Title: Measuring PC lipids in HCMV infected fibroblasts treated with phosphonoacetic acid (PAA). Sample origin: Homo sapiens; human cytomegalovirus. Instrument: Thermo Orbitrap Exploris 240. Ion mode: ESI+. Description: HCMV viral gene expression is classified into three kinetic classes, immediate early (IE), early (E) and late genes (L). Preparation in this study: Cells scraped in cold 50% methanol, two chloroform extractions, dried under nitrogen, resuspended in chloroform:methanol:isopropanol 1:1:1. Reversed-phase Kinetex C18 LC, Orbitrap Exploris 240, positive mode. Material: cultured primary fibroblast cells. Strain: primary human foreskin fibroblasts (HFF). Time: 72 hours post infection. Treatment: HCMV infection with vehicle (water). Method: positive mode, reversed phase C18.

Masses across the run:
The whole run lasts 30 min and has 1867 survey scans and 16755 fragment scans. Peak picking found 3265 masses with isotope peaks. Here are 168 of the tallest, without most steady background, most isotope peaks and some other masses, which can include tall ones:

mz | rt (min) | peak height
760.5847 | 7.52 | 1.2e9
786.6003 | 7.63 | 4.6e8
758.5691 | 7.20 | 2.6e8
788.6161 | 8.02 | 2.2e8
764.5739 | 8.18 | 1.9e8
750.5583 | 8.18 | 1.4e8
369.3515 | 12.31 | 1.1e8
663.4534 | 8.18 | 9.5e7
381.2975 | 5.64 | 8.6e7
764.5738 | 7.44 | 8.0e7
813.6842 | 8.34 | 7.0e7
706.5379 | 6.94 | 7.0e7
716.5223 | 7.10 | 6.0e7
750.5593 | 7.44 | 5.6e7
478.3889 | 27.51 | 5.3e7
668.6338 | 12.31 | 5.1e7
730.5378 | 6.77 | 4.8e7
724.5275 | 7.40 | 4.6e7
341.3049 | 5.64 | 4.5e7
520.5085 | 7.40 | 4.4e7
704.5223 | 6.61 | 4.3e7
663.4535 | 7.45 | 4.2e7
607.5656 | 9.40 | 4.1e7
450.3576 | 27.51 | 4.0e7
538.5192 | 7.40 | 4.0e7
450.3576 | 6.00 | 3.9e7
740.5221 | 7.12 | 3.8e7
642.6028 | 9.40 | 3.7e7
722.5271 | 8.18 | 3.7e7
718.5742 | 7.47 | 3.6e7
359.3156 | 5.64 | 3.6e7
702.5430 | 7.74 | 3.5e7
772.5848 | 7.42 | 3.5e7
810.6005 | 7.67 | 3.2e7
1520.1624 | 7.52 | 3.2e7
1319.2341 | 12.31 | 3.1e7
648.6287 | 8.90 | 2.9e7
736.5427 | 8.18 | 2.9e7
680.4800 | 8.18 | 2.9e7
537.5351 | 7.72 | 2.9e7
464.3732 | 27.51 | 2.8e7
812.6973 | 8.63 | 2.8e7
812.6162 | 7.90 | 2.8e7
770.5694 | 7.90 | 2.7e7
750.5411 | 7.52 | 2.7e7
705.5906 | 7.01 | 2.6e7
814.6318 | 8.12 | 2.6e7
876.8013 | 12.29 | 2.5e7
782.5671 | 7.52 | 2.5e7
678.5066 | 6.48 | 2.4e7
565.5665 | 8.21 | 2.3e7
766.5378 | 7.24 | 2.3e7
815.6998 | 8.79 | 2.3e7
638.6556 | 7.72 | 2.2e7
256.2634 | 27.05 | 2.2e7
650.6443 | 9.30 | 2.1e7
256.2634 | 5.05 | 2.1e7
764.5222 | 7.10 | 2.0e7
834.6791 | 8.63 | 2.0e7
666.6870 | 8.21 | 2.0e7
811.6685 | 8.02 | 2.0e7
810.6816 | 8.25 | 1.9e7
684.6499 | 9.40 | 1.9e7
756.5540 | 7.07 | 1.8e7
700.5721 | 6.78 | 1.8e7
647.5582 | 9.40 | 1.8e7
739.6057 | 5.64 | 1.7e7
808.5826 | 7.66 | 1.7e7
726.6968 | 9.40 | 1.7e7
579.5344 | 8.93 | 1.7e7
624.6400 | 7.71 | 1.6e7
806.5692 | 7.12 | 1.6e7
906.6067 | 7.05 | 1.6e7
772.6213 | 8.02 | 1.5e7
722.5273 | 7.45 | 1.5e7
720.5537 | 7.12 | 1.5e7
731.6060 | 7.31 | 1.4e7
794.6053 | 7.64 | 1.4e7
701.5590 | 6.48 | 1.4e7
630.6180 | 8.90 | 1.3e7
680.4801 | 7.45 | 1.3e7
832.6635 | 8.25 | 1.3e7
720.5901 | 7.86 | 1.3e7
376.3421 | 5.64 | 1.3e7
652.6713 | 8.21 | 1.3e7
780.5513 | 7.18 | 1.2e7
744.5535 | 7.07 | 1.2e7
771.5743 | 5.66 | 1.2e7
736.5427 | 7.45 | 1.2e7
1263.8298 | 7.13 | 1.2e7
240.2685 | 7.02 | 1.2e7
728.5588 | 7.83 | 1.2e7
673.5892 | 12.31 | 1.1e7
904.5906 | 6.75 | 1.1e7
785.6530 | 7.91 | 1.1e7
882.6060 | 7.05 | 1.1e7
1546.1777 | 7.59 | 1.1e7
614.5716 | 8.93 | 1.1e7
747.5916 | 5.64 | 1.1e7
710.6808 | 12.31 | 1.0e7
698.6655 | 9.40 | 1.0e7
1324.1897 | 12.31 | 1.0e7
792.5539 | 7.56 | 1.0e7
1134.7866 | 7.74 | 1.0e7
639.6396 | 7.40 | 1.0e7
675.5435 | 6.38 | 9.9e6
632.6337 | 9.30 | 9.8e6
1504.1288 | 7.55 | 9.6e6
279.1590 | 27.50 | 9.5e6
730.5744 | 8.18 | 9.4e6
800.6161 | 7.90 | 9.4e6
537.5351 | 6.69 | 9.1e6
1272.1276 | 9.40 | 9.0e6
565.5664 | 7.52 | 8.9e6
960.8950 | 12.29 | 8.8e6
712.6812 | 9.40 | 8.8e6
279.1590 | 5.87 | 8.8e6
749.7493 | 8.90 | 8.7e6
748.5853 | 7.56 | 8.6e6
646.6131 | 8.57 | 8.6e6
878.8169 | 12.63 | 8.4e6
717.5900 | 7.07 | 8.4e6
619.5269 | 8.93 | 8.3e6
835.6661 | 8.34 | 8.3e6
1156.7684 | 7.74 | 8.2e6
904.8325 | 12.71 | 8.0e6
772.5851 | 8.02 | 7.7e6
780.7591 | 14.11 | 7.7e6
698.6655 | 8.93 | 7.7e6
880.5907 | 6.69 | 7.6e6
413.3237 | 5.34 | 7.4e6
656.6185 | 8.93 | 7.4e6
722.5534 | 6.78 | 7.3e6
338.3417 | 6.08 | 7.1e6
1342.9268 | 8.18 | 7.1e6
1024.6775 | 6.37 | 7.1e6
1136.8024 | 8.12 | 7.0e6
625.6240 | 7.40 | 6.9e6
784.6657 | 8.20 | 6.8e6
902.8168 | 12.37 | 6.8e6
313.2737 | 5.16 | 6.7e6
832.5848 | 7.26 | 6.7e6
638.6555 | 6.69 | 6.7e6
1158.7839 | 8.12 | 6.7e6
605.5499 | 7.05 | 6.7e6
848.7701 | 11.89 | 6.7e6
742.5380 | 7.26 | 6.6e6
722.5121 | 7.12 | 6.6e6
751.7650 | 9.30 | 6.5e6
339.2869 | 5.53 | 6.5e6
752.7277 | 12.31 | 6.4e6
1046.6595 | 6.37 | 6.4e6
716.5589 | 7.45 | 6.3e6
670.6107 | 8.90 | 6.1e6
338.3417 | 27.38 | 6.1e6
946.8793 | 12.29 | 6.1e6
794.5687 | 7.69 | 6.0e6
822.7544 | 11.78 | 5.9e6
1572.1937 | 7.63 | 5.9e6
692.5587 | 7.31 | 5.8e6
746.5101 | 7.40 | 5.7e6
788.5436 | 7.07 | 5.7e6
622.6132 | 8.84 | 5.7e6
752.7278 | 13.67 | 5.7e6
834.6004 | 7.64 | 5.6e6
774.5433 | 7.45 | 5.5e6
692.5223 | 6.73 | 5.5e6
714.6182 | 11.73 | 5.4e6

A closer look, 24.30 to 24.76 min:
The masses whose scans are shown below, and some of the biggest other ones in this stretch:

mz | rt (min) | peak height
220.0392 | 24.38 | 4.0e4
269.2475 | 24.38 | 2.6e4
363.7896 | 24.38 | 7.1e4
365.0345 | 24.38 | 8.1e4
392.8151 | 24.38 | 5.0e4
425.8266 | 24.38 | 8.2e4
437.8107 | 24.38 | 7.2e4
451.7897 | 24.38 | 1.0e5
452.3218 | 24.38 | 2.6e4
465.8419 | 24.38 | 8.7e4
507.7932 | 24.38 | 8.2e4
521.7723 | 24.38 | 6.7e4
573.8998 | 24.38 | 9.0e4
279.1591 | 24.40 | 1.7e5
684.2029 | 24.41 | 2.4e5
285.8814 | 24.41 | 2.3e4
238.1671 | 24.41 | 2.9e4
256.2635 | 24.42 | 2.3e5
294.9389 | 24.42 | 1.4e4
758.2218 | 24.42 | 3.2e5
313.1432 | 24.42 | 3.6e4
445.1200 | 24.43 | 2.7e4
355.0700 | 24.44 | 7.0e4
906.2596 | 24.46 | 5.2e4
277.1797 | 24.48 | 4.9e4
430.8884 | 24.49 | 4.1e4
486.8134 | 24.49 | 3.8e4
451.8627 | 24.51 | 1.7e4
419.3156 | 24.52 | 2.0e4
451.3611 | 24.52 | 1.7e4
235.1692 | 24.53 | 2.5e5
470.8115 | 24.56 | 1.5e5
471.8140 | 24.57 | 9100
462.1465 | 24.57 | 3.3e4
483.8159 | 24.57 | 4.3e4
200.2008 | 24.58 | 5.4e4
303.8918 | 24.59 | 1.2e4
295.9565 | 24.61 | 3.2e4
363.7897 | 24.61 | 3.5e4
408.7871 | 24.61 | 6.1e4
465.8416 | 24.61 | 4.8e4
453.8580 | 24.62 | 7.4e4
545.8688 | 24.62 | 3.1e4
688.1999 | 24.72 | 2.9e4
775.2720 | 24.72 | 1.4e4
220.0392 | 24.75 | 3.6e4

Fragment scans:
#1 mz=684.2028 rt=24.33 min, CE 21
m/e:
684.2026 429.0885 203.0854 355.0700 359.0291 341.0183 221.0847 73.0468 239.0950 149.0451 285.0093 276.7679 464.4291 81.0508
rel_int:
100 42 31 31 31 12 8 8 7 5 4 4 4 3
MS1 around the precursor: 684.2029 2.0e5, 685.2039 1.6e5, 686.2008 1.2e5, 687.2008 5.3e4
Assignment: Likely siloxane background ion. Confidence 0.95.

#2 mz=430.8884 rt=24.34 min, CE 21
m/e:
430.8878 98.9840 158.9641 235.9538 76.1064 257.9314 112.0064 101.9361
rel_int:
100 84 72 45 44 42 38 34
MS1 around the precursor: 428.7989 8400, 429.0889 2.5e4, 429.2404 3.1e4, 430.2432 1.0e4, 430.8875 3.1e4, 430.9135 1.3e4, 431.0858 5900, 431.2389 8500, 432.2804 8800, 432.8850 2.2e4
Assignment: Likely inorganic or metal-containing ion. Confidence 0.65. The spectrum may be mixed.

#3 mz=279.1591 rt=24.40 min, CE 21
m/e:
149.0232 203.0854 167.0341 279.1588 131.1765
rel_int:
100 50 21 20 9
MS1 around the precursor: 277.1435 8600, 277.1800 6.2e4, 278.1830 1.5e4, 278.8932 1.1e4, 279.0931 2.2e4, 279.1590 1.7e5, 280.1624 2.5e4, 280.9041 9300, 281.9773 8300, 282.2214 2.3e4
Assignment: Likely formula C16H22O4 ([M+H]+, ion C16H23O4+). Confidence 0.82. Class: Benzene and substituted derivatives.
Assigned peaks:
  149.0232 C8H5O3+
  167.0341 C8H7O4+
  279.1588 precursor
Candidates for C16H22O4 [M+H]+, with the chance of each:
  Octyl hydrogen phthalate, CCCCCCCCOC(=O)c1ccccc1C(=O)O (0.28)
  Diisobutyl phthalate, CC(C)COC(=O)c1ccccc1C(=O)OCC(C)C (0.06)
  Dibutyl phthalate, CCCCOC(=O)c1ccccc1C(=O)OCCCC (0.04)
  2-Methyl butyl propyl phthalate, CCCOC(=O)c1ccccc1C(=O)OCC(C)CC (0.03)
  none of these (0.59)

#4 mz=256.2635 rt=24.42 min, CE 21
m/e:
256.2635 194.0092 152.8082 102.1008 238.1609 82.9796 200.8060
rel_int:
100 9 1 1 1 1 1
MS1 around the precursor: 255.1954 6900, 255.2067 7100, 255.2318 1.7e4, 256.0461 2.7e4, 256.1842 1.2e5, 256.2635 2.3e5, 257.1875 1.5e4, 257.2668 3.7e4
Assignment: Ion formula probably C16H34NO+.

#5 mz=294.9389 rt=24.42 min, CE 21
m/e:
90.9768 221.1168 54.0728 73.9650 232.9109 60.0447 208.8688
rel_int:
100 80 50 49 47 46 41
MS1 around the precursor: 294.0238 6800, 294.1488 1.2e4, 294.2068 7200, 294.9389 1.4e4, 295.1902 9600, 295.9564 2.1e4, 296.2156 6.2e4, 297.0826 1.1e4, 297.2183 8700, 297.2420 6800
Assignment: Likely salt cluster ion. A better scan would help confirm this. Confidence 0.92.

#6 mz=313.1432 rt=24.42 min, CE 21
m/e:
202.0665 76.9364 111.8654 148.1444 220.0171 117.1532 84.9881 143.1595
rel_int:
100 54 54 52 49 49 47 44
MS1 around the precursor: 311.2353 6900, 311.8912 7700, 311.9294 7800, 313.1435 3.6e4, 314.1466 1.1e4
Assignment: The ion is C19H21O4+. A better scan would help confirm this. Much of the strong signal is not assigned to this ion.

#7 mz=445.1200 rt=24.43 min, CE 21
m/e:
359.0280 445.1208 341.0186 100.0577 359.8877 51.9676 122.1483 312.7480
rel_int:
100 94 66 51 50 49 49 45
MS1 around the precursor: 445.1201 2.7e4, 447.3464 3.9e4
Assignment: Likely siloxane background ion. A better scan would help confirm this. Confidence 0.93.

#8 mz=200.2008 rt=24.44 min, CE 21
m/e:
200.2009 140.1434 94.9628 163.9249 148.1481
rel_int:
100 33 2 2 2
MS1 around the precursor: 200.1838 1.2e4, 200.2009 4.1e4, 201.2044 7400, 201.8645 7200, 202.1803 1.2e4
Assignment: Likely formula C12H25NO ([M+H]+, ion C12H26NO+). Confidence 0.78.
Assigned peaks:
  140.1434 C9H18N+ loss of C3H8O
  200.2009 precursor

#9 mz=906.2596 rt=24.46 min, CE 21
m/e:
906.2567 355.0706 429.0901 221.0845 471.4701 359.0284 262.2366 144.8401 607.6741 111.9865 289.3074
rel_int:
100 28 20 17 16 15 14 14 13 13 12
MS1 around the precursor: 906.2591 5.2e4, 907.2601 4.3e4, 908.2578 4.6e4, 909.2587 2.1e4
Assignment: Likely siloxane background ion. A better scan would help confirm this. Confidence 0.93.

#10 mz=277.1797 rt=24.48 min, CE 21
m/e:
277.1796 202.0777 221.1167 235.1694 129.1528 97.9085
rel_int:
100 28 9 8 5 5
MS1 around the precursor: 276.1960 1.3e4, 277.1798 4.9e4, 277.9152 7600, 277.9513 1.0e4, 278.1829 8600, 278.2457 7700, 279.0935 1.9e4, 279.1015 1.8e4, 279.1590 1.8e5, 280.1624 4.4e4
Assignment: Ion formula probably C17H25O3+.

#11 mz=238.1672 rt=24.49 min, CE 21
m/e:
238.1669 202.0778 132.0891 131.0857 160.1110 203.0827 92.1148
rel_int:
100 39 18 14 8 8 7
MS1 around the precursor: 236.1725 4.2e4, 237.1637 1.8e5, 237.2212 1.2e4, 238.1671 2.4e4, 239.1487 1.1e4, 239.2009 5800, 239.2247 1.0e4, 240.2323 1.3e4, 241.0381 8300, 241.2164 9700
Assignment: The ion is C18H21+. What was isolated is the M+1 isotope of that ion.

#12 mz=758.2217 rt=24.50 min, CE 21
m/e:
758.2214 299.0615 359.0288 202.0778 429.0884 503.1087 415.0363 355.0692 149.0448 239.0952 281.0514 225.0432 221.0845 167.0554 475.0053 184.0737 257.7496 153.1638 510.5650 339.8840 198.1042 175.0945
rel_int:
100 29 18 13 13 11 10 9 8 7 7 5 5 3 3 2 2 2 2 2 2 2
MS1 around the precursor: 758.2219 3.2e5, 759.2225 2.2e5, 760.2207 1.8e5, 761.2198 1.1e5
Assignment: Unknown.

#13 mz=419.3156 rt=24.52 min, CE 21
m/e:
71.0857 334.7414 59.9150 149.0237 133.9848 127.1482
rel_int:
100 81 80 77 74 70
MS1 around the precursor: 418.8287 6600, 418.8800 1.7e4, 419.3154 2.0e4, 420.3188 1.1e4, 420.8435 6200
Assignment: The ion is C26H43O4+. Confidence 0.92. Class: Benzene and substituted derivatives.
Assigned peaks:
  71.0857 C5H11+
  127.1482 C9H19+
  149.0237 C8H5O3+
Candidates for C26H42O4 [M+H]+, with the chance of each:
  Bis(3,5,5-trimethylhexyl) phthalate, CC(CCOC(=O)c1ccccc1C(=O)OCCC(C)CC(C)(C)C)CC(C)(C)C (0.14)
  Octyl decyl phthalate, CCCCCCCCCCOC(=O)c1ccccc1C(=O)OCCCCCCCC (0.05)
  Diisononyl phthalate, CC(C)CCCCCCOC(=O)c1ccccc1C(=O)OCCCCCCC(C)C (0.05)
  bis(2-methyloctyl) benzene-1,2-dicarboxylate, CCCCCCC(C)COC(=O)c1ccccc1C(=O)OCC(C)CCCCCC (0.03)
  none of these (0.73)

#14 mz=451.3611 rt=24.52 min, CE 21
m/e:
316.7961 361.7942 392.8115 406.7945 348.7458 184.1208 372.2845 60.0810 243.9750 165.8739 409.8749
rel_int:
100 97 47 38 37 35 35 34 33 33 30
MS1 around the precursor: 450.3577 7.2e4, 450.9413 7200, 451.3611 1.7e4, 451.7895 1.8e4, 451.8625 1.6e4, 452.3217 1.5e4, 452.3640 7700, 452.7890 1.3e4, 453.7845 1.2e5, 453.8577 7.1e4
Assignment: Ion formula probably C27H48NO4+. What was isolated is the M+1 isotope of that ion. The spectrum may be mixed.

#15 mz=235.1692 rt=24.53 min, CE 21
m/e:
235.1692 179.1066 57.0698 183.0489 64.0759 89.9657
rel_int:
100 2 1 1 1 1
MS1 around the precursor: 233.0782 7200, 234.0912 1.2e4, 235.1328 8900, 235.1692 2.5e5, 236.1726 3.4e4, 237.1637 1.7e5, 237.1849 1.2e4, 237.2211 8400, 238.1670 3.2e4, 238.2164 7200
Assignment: The ion is C15H23O2+. Confidence 0.94.
Assigned peaks:
  57.0698 C4H9+
  179.1066 C11H15O2+ loss of C4H8
  235.1692 precursor
Candidates for C15H22O2 [M+H]+, with the chance of each:
  3,5-Di-tert-butylsalicylaldehyde, CC(C)(C)c1cc(C=O)c(O)c(C(C)(C)C)c1 (0.14)
  3,5-Ditert-butyl-4-hydroxybenzaldehyde, CC(C)(C)c1cc(C=O)cc(C(C)(C)C)c1O (0.07)
  butan-2-yl 4-tert-butylbenzoate, CCC(C)OC(=O)c1ccc(C(C)(C)C)cc1 (0.04)
  none of these (0.75)

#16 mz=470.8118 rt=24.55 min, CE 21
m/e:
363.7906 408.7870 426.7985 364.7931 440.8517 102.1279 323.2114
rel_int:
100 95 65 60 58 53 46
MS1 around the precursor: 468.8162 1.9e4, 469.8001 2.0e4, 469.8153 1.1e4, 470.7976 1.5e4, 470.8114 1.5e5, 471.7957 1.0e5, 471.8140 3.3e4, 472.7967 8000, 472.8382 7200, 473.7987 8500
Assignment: Likely inorganic or metal-containing ion. Confidence 0.65.

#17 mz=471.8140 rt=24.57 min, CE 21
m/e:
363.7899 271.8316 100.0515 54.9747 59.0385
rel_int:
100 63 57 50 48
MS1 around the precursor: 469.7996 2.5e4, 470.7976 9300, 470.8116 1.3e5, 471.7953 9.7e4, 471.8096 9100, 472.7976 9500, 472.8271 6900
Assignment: Likely inorganic or metal-containing ion. Confidence 0.65. The spectrum may be mixed.

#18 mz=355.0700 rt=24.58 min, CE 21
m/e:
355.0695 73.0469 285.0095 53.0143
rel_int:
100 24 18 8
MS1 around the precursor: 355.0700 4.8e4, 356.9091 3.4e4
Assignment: Likely siloxane background ion. A better scan would help confirm this. Confidence 0.93.

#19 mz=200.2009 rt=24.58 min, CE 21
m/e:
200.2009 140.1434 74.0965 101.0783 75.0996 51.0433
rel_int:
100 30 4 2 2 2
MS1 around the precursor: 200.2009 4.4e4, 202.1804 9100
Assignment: Likely formula C12H25NO ([M+H]+, ion C12H26NO+). Confidence 0.81.
Assigned peaks:
  74.0965 C4H12N+
  140.1434 C9H18N+ loss of C3H8O
  200.2009 precursor

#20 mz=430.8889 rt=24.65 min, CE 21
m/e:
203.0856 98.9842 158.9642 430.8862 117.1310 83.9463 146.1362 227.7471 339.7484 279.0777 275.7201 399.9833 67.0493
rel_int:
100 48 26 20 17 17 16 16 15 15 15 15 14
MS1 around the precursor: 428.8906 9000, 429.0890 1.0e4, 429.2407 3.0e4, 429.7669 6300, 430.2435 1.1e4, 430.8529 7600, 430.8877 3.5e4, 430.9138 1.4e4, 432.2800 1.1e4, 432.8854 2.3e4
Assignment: Likely inorganic or metal-containing ion. A better scan would help confirm this. Confidence 0.78.

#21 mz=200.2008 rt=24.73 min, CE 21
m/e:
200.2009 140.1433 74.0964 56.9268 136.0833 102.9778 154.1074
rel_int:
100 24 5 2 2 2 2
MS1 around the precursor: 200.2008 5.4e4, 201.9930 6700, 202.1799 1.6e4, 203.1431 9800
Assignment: Likely formula C12H25NO ([M+H]+, ion C12H26NO+). Confidence 0.81.
Assigned peaks:
  74.0964 C4H12N+
  140.1433 C9H18N+ loss of C3H8O
  200.2009 precursor

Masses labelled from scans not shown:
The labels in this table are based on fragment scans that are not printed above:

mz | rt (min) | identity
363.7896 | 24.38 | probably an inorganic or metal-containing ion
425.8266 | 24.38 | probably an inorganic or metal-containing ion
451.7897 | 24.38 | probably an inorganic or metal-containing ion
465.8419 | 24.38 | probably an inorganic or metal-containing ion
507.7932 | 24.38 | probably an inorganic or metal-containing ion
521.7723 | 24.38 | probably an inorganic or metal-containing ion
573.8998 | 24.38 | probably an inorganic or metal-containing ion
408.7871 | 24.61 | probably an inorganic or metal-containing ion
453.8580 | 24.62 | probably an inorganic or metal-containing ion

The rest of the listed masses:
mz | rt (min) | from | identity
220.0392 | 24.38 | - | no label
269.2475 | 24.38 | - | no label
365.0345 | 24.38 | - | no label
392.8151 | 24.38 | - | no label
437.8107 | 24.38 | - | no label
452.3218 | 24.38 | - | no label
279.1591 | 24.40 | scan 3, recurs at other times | probably C16H22O4 [M+H]+ (perhaps background, or a peak's tail)
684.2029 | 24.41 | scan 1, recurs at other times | probably a siloxane background ion (perhaps background, or a peak's tail)
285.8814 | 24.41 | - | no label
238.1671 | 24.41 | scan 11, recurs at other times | perhaps an isotope peak of C18H21+ (perhaps background, or a peak's tail)
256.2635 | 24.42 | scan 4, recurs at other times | tentatively C16H34NO+ (perhaps background, or a peak's tail)
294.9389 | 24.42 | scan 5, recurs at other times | probably a salt cluster ion (perhaps background, or a peak's tail)
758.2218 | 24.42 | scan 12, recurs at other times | no label (perhaps background, or a peak's tail)
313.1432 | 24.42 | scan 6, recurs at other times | probably C19H21O4+ (the spectrum may be mixed) (perhaps background, or a peak's tail)
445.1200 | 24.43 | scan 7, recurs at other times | probably a siloxane background ion (perhaps background, or a peak's tail)
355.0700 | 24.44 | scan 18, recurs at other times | probably a siloxane background ion (perhaps background, or a peak's tail)
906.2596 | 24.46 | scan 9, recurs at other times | probably a siloxane background ion (perhaps background, or a peak's tail)
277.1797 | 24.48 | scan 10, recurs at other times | tentatively C17H25O3+ (perhaps background, or a peak's tail)
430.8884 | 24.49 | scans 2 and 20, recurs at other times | probably an inorganic or metal-containing ion (perhaps background, or a peak's tail)
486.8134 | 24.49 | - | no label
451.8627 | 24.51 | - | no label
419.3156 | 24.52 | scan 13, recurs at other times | C26H43O4+ (perhaps background, or a peak's tail)
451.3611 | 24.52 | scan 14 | perhaps an isotope peak of C27H48NO4+
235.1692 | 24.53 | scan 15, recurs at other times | C15H23O2+ (perhaps background, or a peak's tail)
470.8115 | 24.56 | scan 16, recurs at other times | probably an inorganic or metal-containing ion (perhaps background, or a peak's tail)
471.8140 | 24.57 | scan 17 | probably an inorganic or metal-containing ion
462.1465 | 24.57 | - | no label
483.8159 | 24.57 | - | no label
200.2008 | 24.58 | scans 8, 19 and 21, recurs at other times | probably C12H25NO [M+H]+ (perhaps background, or a peak's tail)
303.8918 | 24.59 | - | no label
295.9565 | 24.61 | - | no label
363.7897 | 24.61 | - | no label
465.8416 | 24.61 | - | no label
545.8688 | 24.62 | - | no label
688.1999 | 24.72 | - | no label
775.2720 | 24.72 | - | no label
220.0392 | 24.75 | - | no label